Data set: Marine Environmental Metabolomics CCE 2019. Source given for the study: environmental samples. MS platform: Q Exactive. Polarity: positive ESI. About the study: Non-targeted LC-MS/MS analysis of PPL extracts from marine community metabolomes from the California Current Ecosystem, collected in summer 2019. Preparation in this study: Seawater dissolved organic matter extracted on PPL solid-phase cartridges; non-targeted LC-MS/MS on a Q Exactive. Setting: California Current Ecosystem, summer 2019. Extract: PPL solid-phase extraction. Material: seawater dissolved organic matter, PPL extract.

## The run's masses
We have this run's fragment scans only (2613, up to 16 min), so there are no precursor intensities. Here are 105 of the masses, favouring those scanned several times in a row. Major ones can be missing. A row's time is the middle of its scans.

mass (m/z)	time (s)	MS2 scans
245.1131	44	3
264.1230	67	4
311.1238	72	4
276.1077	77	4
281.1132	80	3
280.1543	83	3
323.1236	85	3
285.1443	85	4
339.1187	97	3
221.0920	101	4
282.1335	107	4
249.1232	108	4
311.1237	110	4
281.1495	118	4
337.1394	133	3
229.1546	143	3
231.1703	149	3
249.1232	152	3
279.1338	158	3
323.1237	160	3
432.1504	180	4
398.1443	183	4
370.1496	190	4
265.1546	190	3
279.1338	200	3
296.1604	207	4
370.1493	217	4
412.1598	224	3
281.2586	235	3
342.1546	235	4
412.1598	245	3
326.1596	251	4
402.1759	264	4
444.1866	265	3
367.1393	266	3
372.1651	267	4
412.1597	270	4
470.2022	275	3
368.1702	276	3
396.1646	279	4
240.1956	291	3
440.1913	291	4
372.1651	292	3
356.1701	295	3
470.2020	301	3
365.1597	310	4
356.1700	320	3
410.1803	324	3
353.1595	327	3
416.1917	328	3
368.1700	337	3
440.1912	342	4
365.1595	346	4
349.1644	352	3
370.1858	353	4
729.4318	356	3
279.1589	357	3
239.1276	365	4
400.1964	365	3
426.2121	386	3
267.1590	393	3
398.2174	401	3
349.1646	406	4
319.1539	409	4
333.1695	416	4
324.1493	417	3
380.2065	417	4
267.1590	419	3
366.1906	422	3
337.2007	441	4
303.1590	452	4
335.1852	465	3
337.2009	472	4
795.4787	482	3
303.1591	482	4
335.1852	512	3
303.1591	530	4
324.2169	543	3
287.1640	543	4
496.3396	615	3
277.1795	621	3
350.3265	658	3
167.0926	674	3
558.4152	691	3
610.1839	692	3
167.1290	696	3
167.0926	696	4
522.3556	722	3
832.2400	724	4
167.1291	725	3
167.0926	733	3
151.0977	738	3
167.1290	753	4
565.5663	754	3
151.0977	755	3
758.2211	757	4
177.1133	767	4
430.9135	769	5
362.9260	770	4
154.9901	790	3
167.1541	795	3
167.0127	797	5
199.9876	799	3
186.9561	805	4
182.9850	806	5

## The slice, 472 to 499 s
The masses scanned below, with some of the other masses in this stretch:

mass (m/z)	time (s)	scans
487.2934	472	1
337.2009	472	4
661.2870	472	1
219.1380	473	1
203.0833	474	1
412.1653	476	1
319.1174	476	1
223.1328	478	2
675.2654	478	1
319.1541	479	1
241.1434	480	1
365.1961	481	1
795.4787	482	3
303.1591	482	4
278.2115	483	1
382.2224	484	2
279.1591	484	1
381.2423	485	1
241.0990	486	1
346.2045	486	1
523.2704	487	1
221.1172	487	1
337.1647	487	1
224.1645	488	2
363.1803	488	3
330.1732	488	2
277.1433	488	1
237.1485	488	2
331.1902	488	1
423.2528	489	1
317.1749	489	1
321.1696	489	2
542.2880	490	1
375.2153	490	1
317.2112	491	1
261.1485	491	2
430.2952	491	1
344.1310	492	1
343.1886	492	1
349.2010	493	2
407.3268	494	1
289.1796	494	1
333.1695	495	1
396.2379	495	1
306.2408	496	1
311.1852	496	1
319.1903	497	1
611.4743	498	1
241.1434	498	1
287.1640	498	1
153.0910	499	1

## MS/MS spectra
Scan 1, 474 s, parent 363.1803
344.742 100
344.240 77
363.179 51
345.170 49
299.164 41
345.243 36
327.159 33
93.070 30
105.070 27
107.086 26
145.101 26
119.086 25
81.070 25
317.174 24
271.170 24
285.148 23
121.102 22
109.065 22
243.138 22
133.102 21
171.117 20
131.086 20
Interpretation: Ion C20H27O6+, likely [M+H]+ of C20H26O6; structure open.
Peak assignments: 81.070 = C6H9+; 93.070 = C7H9+; 105.070 = C8H9+; 107.086 = C8H11+; 109.065 = C7H9O+; 119.086 = C9H11+; 131.086 = C10H11+; 171.117 = C13H15+; 243.138 = C16H19O2+; 271.170 = C18H23O2+; 285.148 = C18H21O3+; 299.164 = C19H23O3+; 327.159 = C20H23O4+; 345.170 = C20H25O5+; 363.179 = C20H27O6+ precursor

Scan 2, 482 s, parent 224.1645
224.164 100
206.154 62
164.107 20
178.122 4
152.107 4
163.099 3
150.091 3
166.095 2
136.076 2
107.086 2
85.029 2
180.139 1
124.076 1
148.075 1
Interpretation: Ion C13H22NO2+, likely [M+H]+ of C13H21NO2; structure open.
Peak assignments: 150.091 = C9H12NO+; 152.107 = C9H14NO+; 164.107 = C10H14NO+; 206.154 = C13H20NO+; 224.164 = C13H22NO2+ precursor

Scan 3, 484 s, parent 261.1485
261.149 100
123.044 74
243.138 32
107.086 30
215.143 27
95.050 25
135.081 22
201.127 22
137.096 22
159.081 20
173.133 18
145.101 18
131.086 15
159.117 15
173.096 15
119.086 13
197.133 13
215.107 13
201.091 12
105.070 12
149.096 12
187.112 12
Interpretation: Composition C16H21O3+; not identified further.
Peak assignments: 95.050 = C6H7O+; 105.070 = C8H9+; 107.086 = C8H11+; 119.086 = C9H11+; 123.044 = C7H7O2+; 131.086 = C10H11+; 135.081 = C9H11O+; 137.096 = C9H13O+; 149.096 = C10H13O+; 159.081 = C11H11O+; 159.117 = C12H15+; 173.096 = C12H13O+; 173.133 = C13H17+; 187.112 = C13H15O+; 197.133 = C15H17+; 201.091 = C13H13O2+; 201.127 = C14H17O+; 215.107 = C14H15O2+; 215.143 = C15H19O+; 243.138 = C16H19O2+; 261.149 = C16H21O3+ precursor

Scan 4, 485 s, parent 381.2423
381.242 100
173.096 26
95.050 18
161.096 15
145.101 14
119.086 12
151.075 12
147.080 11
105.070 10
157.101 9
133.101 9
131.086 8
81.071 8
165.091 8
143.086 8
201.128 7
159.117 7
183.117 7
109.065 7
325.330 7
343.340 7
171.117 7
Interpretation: Composition C25H33O3+; not identified further.
Peak assignments: 81.071 = C6H9+; 95.050 = C6H7O+; 105.070 = C8H9+; 109.065 = C7H9O+; 119.086 = C9H11+; 131.086 = C10H11+; 143.086 = C11H11+; 147.080 = C10H11O+; 151.075 = C9H11O2+; 159.117 = C12H15+; 161.096 = C11H13O+; 165.091 = C10H13O2+; 171.117 = C13H15+; 173.096 = C12H13O+; 183.117 = C14H15+; 201.128 = C14H17O+; 381.242 = C25H33O3+ precursor

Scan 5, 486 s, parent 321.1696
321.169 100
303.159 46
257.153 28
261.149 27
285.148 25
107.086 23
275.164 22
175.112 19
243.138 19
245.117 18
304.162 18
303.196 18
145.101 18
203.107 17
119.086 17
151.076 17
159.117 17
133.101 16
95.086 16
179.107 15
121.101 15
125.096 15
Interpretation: Ion C18H25O5+, likely [M+H]+ of C18H24O5; structure open.
Peak assignments: 95.086 = C7H11+; 107.086 = C8H11+; 119.086 = C9H11+; 125.096 = C8H13O+; 151.076 = C9H11O2+; 159.117 = C12H15+; 175.112 = C12H15O+; 179.107 = C11H15O2+; 203.107 = C13H15O2+; 243.138 = C16H19O2+; 245.117 = C15H17O3+; 257.153 = C17H21O2+; 261.149 = C16H21O3+; 321.169 = C18H25O5+ precursor

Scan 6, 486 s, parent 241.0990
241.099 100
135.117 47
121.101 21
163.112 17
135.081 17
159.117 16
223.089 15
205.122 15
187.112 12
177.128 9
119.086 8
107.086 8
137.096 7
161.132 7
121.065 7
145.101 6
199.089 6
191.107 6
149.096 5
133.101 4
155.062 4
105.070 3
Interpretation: Composition C13H18ClO2+; not identified further.
Peak assignments: 105.070 = C8H9+; 107.086 = C8H11+; 119.086 = C9H11+; 121.065 = C8H9O+; 135.081 = C9H11O+; 135.117 = C10H15+; 137.096 = C9H13O+; 149.096 = C10H13O+; 155.062 = C9H12Cl+; 159.117 = C12H15+; 161.132 = C12H17+; 163.112 = C11H15O+; 177.128 = C12H17O+; 187.112 = C13H15O+; 191.107 = C12H15O2+; 199.089 = C11H16ClO+; 205.122 = C13H17O2+; 223.089 = C13H16ClO+; 241.099 = C13H18ClO2+ precursor

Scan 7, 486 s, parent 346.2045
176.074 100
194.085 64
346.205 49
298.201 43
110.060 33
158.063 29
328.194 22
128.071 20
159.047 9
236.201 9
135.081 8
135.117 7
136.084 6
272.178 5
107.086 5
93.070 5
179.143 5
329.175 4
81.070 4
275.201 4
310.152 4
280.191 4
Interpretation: Ion formula probably C17H32NO4S+.
Peak assignments: 93.070 = C7H9+; 107.086 = C8H11+; 110.060 = C6H8NO+; 128.071 = C6H10NO2+; 135.081 = C9H11O+; 135.117 = C10H15+; 158.063 = C7H12NOS+; 159.047 = C7H11O2S+; 176.074 = C7H14NO2S+; 179.143 = C12H19O+; 194.085 = C7H16NO3S+; 236.201 = C15H26NO+; 298.201 = C16H28NO4+; 328.194 = C17H30NO3S+; 346.205 = C17H32NO4S+ precursor

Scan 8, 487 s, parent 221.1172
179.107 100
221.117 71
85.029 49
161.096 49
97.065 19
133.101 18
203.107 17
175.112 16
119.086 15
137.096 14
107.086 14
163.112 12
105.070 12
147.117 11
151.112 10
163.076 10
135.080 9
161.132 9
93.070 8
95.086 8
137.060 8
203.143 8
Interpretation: Ion C13H17O3+, likely [M+H]+ of C13H16O3; structure open.
Peak assignments: 85.029 = C4H5O2+; 93.070 = C7H9+; 95.086 = C7H11+; 97.065 = C6H9O+; 105.070 = C8H9+; 107.086 = C8H11+; 119.086 = C9H11+; 135.080 = C9H11O+; 137.060 = C8H9O2+; 137.096 = C9H13O+; 147.117 = C11H15+; 151.112 = C10H15O+; 161.096 = C11H13O+; 163.076 = C10H11O2+; 163.112 = C11H15O+; 175.112 = C12H15O+; 179.107 = C11H15O2+; 203.107 = C13H15O2+; 221.117 = C13H17O3+ precursor
Chance of each structure for C13H16O3 [M+H]+: CC(=O)C=CC12OC1(C)C=CC(=O)C2(C)C (0.18); other (0.82)

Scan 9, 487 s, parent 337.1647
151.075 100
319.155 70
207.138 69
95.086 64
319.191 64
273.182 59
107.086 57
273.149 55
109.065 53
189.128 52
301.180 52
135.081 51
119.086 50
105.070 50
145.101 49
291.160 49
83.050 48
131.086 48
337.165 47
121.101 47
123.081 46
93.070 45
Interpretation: Composition C18H25O6+; not identified further.
Peak assignments: 83.050 = C5H7O+; 93.070 = C7H9+; 95.086 = C7H11+; 105.070 = C8H9+; 107.086 = C8H11+; 109.065 = C7H9O+; 119.086 = C9H11+; 123.081 = C8H11O+; 131.086 = C10H11+; 135.081 = C9H11O+; 151.075 = C9H11O2+; 189.128 = C13H17O+; 273.149 = C17H21O3+; 291.160 = C17H23O4+; 319.155 = C18H23O5+; 337.165 = C18H25O6+ precursor

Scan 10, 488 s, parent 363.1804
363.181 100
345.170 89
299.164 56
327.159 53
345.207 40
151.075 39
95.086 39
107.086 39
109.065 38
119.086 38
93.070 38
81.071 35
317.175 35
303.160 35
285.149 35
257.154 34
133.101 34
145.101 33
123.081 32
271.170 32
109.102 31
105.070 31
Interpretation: Composition C20H27O6+; not identified further.
Peak assignments: 81.071 = C6H9+; 93.070 = C7H9+; 95.086 = C7H11+; 105.070 = C8H9+; 107.086 = C8H11+; 109.065 = C7H9O+; 109.102 = C8H13+; 119.086 = C9H11+; 123.081 = C8H11O+; 151.075 = C9H11O2+; 257.154 = C17H21O2+; 271.170 = C18H23O2+; 285.149 = C18H21O3+; 299.164 = C19H23O3+; 303.160 = C18H23O4+; 317.175 = C19H25O4+; 327.159 = C20H23O4+; 345.170 = C20H25O5+; 363.181 = C20H27O6+ precursor

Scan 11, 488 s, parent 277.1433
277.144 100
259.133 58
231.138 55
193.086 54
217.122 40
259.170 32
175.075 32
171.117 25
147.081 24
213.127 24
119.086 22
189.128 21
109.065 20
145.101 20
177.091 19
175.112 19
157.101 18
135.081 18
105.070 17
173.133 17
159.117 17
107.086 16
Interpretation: Composition C16H21O4+; not identified further.
Peak assignments: 105.070 = C8H9+; 107.086 = C8H11+; 109.065 = C7H9O+; 119.086 = C9H11+; 135.081 = C9H11O+; 147.081 = C10H11O+; 159.117 = C12H15+; 171.117 = C13H15+; 173.133 = C13H17+; 175.075 = C11H11O2+; 175.112 = C12H15O+; 177.091 = C11H13O2+; 189.128 = C13H17O+; 193.086 = C11H13O3+; 213.127 = C15H17O+; 217.122 = C14H17O2+; 231.138 = C15H19O2+; 259.133 = C16H19O3+; 277.144 = C16H21O4+ precursor

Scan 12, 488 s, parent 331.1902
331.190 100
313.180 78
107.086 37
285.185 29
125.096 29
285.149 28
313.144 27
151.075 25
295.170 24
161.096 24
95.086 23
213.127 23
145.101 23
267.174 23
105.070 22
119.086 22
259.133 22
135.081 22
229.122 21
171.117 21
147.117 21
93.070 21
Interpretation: Composition C20H27O4+; not identified further.
Peak assignments: 93.070 = C7H9+; 95.086 = C7H11+; 105.070 = C8H9+; 107.086 = C8H11+; 119.086 = C9H11+; 125.096 = C8H13O+; 135.081 = C9H11O+; 147.117 = C11H15+; 151.075 = C9H11O2+; 161.096 = C11H13O+; 171.117 = C13H15+; 213.127 = C15H17O+; 229.122 = C15H17O2+; 285.149 = C18H21O3+; 285.185 = C19H25O2+; 295.170 = C20H23O2+; 313.180 = C20H25O3+; 331.190 = C20H27O4+ precursor

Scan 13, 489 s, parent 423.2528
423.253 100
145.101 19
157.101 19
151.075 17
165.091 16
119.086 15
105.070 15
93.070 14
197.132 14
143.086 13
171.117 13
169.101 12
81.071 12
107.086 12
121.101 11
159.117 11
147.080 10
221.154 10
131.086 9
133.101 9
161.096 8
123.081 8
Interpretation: Composition C27H35O4+; not identified further.
Peak assignments: 81.071 = C6H9+; 93.070 = C7H9+; 105.070 = C8H9+; 107.086 = C8H11+; 119.086 = C9H11+; 123.081 = C8H11O+; 131.086 = C10H11+; 143.086 = C11H11+; 147.080 = C10H11O+; 151.075 = C9H11O2+; 159.117 = C12H15+; 161.096 = C11H13O+; 165.091 = C10H13O2+; 169.101 = C13H13+; 171.117 = C13H15+; 197.132 = C15H17+; 221.154 = C14H21O2+; 423.253 = C27H35O4+ precursor

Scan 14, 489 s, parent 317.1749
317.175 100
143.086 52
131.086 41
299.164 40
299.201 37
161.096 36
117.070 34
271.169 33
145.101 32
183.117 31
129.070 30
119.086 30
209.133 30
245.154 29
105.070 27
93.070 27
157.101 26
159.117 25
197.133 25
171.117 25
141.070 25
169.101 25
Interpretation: Composition C19H25O4+; not identified further.
Peak assignments: 93.070 = C7H9+; 105.070 = C8H9+; 117.070 = C9H9+; 119.086 = C9H11+; 129.070 = C10H9+; 131.086 = C10H11+; 141.070 = C11H9+; 143.086 = C11H11+; 159.117 = C12H15+; 161.096 = C11H13O+; 169.101 = C13H13+; 171.117 = C13H15+; 183.117 = C14H15+; 197.133 = C15H17+; 209.133 = C16H17+; 245.154 = C16H21O2+; 271.169 = C18H23O2+; 299.164 = C19H23O3+; 317.175 = C19H25O4+ precursor

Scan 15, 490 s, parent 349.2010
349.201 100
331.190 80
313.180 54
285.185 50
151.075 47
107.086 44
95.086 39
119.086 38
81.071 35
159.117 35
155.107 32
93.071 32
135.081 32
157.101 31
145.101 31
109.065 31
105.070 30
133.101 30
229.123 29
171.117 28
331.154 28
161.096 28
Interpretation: Composition C20H29O5+; not identified further.
Peak assignments: 81.071 = C6H9+; 93.071 = C7H9+; 95.086 = C7H11+; 105.070 = C8H9+; 107.086 = C8H11+; 109.065 = C7H9O+; 119.086 = C9H11+; 135.081 = C9H11O+; 151.075 = C9H11O2+; 155.107 = C9H15O2+; 159.117 = C12H15+; 161.096 = C11H13O+; 171.117 = C13H15+; 229.123 = C15H17O2+; 285.185 = C19H25O2+; 313.180 = C20H25O3+; 331.190 = C20H27O4+; 349.201 = C20H29O5+ precursor

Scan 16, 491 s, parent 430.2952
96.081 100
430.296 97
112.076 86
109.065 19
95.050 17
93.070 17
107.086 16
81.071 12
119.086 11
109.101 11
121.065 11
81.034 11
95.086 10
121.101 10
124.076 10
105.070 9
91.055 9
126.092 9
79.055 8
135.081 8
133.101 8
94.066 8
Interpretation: Composition C26H40NO4+; not identified further.
Peak assignments: 79.055 = C6H7+; 81.034 = C5H5O+; 81.071 = C6H9+; 91.055 = C7H7+; 93.070 = C7H9+; 94.066 = C6H8N+; 95.050 = C6H7O+; 95.086 = C7H11+; 96.081 = C6H10N+; 105.070 = C8H9+; 107.086 = C8H11+; 109.065 = C7H9O+; 109.101 = C8H13+; 112.076 = C6H10NO+; 119.086 = C9H11+; 121.065 = C8H9O+; 124.076 = C7H10NO+; 126.092 = C7H12NO+; 135.081 = C9H11O+; 430.296 = C26H40NO4+ precursor

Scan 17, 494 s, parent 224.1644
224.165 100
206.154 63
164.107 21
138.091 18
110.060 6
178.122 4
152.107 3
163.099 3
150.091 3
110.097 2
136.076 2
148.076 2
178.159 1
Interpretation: Composition C13H22NO2+; not identified further.
Peak assignments: 110.060 = C6H8NO+; 138.091 = C8H12NO+; 150.091 = C9H12NO+; 152.107 = C9H14NO+; 164.107 = C10H14NO+; 178.122 = C11H16NO+; 206.154 = C13H20NO+; 224.165 = C13H22NO2+ precursor

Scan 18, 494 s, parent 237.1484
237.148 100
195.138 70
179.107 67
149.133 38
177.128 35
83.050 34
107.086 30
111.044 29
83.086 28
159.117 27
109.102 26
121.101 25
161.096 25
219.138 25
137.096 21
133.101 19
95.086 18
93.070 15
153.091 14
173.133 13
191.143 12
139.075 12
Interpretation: Level 3: related to the [M+H-2H2O]+ ion of Dihydroartemisinin, CC1CCC2C(C)C(O)OC3OC4(C)CCC1C32OO4, with -C (-12.0000 Da). That gives C14H21O3+. The formula is firmer than the structure.
Peak assignments: 83.050 = C5H7O+; 83.086 = C6H11+; 93.070 = C7H9+; 95.086 = C7H11+; 107.086 = C8H11+; 109.102 = C8H13+; 137.096 = C9H13O+; 139.075 = C8H11O2+; 149.133 = C11H17+; 159.117 = C12H15+; 161.096 = C11H13O+; 173.133 = C13H17+; 177.128 = C12H17O+; 179.107 = C11H15O2+; 191.143 = C13H19O+; 219.138 = C14H19O2+; 237.148 = C14H21O3+ precursor

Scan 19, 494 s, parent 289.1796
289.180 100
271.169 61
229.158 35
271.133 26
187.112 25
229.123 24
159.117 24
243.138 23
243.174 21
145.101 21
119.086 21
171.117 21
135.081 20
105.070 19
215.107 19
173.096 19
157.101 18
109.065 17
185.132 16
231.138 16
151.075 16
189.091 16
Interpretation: Composition C18H25O3+; not identified further.
Peak assignments: 105.070 = C8H9+; 109.065 = C7H9O+; 119.086 = C9H11+; 135.081 = C9H11O+; 151.075 = C9H11O2+; 159.117 = C12H15+; 171.117 = C13H15+; 173.096 = C12H13O+; 185.132 = C14H17+; 187.112 = C13H15O+; 189.091 = C12H13O2+; 215.107 = C14H15O2+; 229.123 = C15H17O2+; 229.158 = C16H21O+; 231.138 = C15H19O2+; 243.174 = C17H23O+; 271.169 = C18H23O2+; 289.180 = C18H25O3+ precursor

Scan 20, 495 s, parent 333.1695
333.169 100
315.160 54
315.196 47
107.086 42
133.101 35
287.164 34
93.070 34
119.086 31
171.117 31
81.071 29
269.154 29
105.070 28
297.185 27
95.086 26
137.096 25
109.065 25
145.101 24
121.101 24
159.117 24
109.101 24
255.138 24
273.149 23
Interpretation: Composition C19H25O5+; not identified further.
Peak assignments: 81.071 = C6H9+; 93.070 = C7H9+; 95.086 = C7H11+; 105.070 = C8H9+; 107.086 = C8H11+; 109.065 = C7H9O+; 109.101 = C8H13+; 119.086 = C9H11+; 137.096 = C9H13O+; 159.117 = C12H15+; 171.117 = C13H15+; 255.138 = C17H19O2+; 269.154 = C18H21O2+; 273.149 = C17H21O3+; 287.164 = C18H23O3+; 315.160 = C19H23O4+; 333.169 = C19H25O5+ precursor

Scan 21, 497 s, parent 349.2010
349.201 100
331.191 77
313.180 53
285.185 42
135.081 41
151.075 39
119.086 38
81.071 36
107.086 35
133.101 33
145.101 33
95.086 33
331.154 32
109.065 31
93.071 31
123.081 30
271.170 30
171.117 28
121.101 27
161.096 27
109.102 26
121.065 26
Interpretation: Composition C20H29O5+; not identified further.
Peak assignments: 81.071 = C6H9+; 93.071 = C7H9+; 95.086 = C7H11+; 107.086 = C8H11+; 109.065 = C7H9O+; 109.102 = C8H13+; 119.086 = C9H11+; 121.065 = C8H9O+; 123.081 = C8H11O+; 135.081 = C9H11O+; 151.075 = C9H11O2+; 161.096 = C11H13O+; 171.117 = C13H15+; 271.170 = C18H23O2+; 285.185 = C19H25O2+; 313.180 = C20H25O3+; 331.191 = C20H27O4+; 349.201 = C20H29O5+ precursor

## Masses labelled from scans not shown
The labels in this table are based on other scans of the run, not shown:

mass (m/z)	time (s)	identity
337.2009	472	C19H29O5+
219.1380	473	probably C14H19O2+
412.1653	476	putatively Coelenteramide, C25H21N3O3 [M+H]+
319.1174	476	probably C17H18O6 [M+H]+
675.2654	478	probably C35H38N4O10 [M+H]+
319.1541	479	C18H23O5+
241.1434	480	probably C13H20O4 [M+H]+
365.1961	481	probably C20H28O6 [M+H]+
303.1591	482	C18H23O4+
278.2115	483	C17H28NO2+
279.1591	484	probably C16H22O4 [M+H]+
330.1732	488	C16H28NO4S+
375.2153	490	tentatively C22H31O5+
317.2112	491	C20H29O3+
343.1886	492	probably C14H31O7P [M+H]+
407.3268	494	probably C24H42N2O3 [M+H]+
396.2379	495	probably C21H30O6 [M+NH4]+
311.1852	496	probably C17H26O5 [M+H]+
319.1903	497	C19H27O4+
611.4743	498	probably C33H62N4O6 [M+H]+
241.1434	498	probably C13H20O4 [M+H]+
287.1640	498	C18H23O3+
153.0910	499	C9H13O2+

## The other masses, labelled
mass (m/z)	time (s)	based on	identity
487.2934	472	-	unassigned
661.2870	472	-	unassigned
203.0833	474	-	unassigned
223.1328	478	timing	probably [M+H-H2O]+ of the molecule that gives 241.1434 (C13H20O4)
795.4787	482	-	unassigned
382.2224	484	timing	probably [M+NH4]+ of the molecule that gives 365.1961 (C20H28O6)
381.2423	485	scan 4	C25H33O3+
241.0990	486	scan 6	C13H18ClO2+
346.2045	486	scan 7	tentatively C17H32NO4S+
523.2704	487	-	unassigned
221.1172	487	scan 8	probably C13H16O3 [M+H]+
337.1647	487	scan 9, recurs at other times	C18H25O6+ (perhaps background, or a peak's tail)
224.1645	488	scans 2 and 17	probably C13H21NO2 [M+H]+
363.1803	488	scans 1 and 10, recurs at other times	probably C20H26O6 [M+H]+ (perhaps background, or a peak's tail)
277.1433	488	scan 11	C16H21O4+
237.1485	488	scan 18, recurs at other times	C14H21O3+ (perhaps background, or a peak's tail)
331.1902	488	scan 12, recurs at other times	C20H27O4+ (perhaps background, or a peak's tail)
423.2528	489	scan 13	C27H35O4+
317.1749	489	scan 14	C19H25O4+
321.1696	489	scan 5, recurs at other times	probably C18H24O5 [M+H]+ (perhaps background, or a peak's tail)
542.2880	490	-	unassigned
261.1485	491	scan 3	C16H21O3+
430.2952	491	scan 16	C26H40NO4+
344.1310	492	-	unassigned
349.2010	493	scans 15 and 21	C20H29O5+
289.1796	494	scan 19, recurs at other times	C18H25O3+ (perhaps background, or a peak's tail)
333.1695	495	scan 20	C19H25O5+
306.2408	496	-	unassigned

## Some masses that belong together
- At 480 s, 2 masses probably come from one molecule, C13H20O4: 241.1434 [M+H]+ and 223.1328 [M+H-H2O]+.
- At 481 s, 2 masses probably come from one molecule, C20H28O6: 365.1961 [M+H]+ and 382.2224 [M+NH4]+.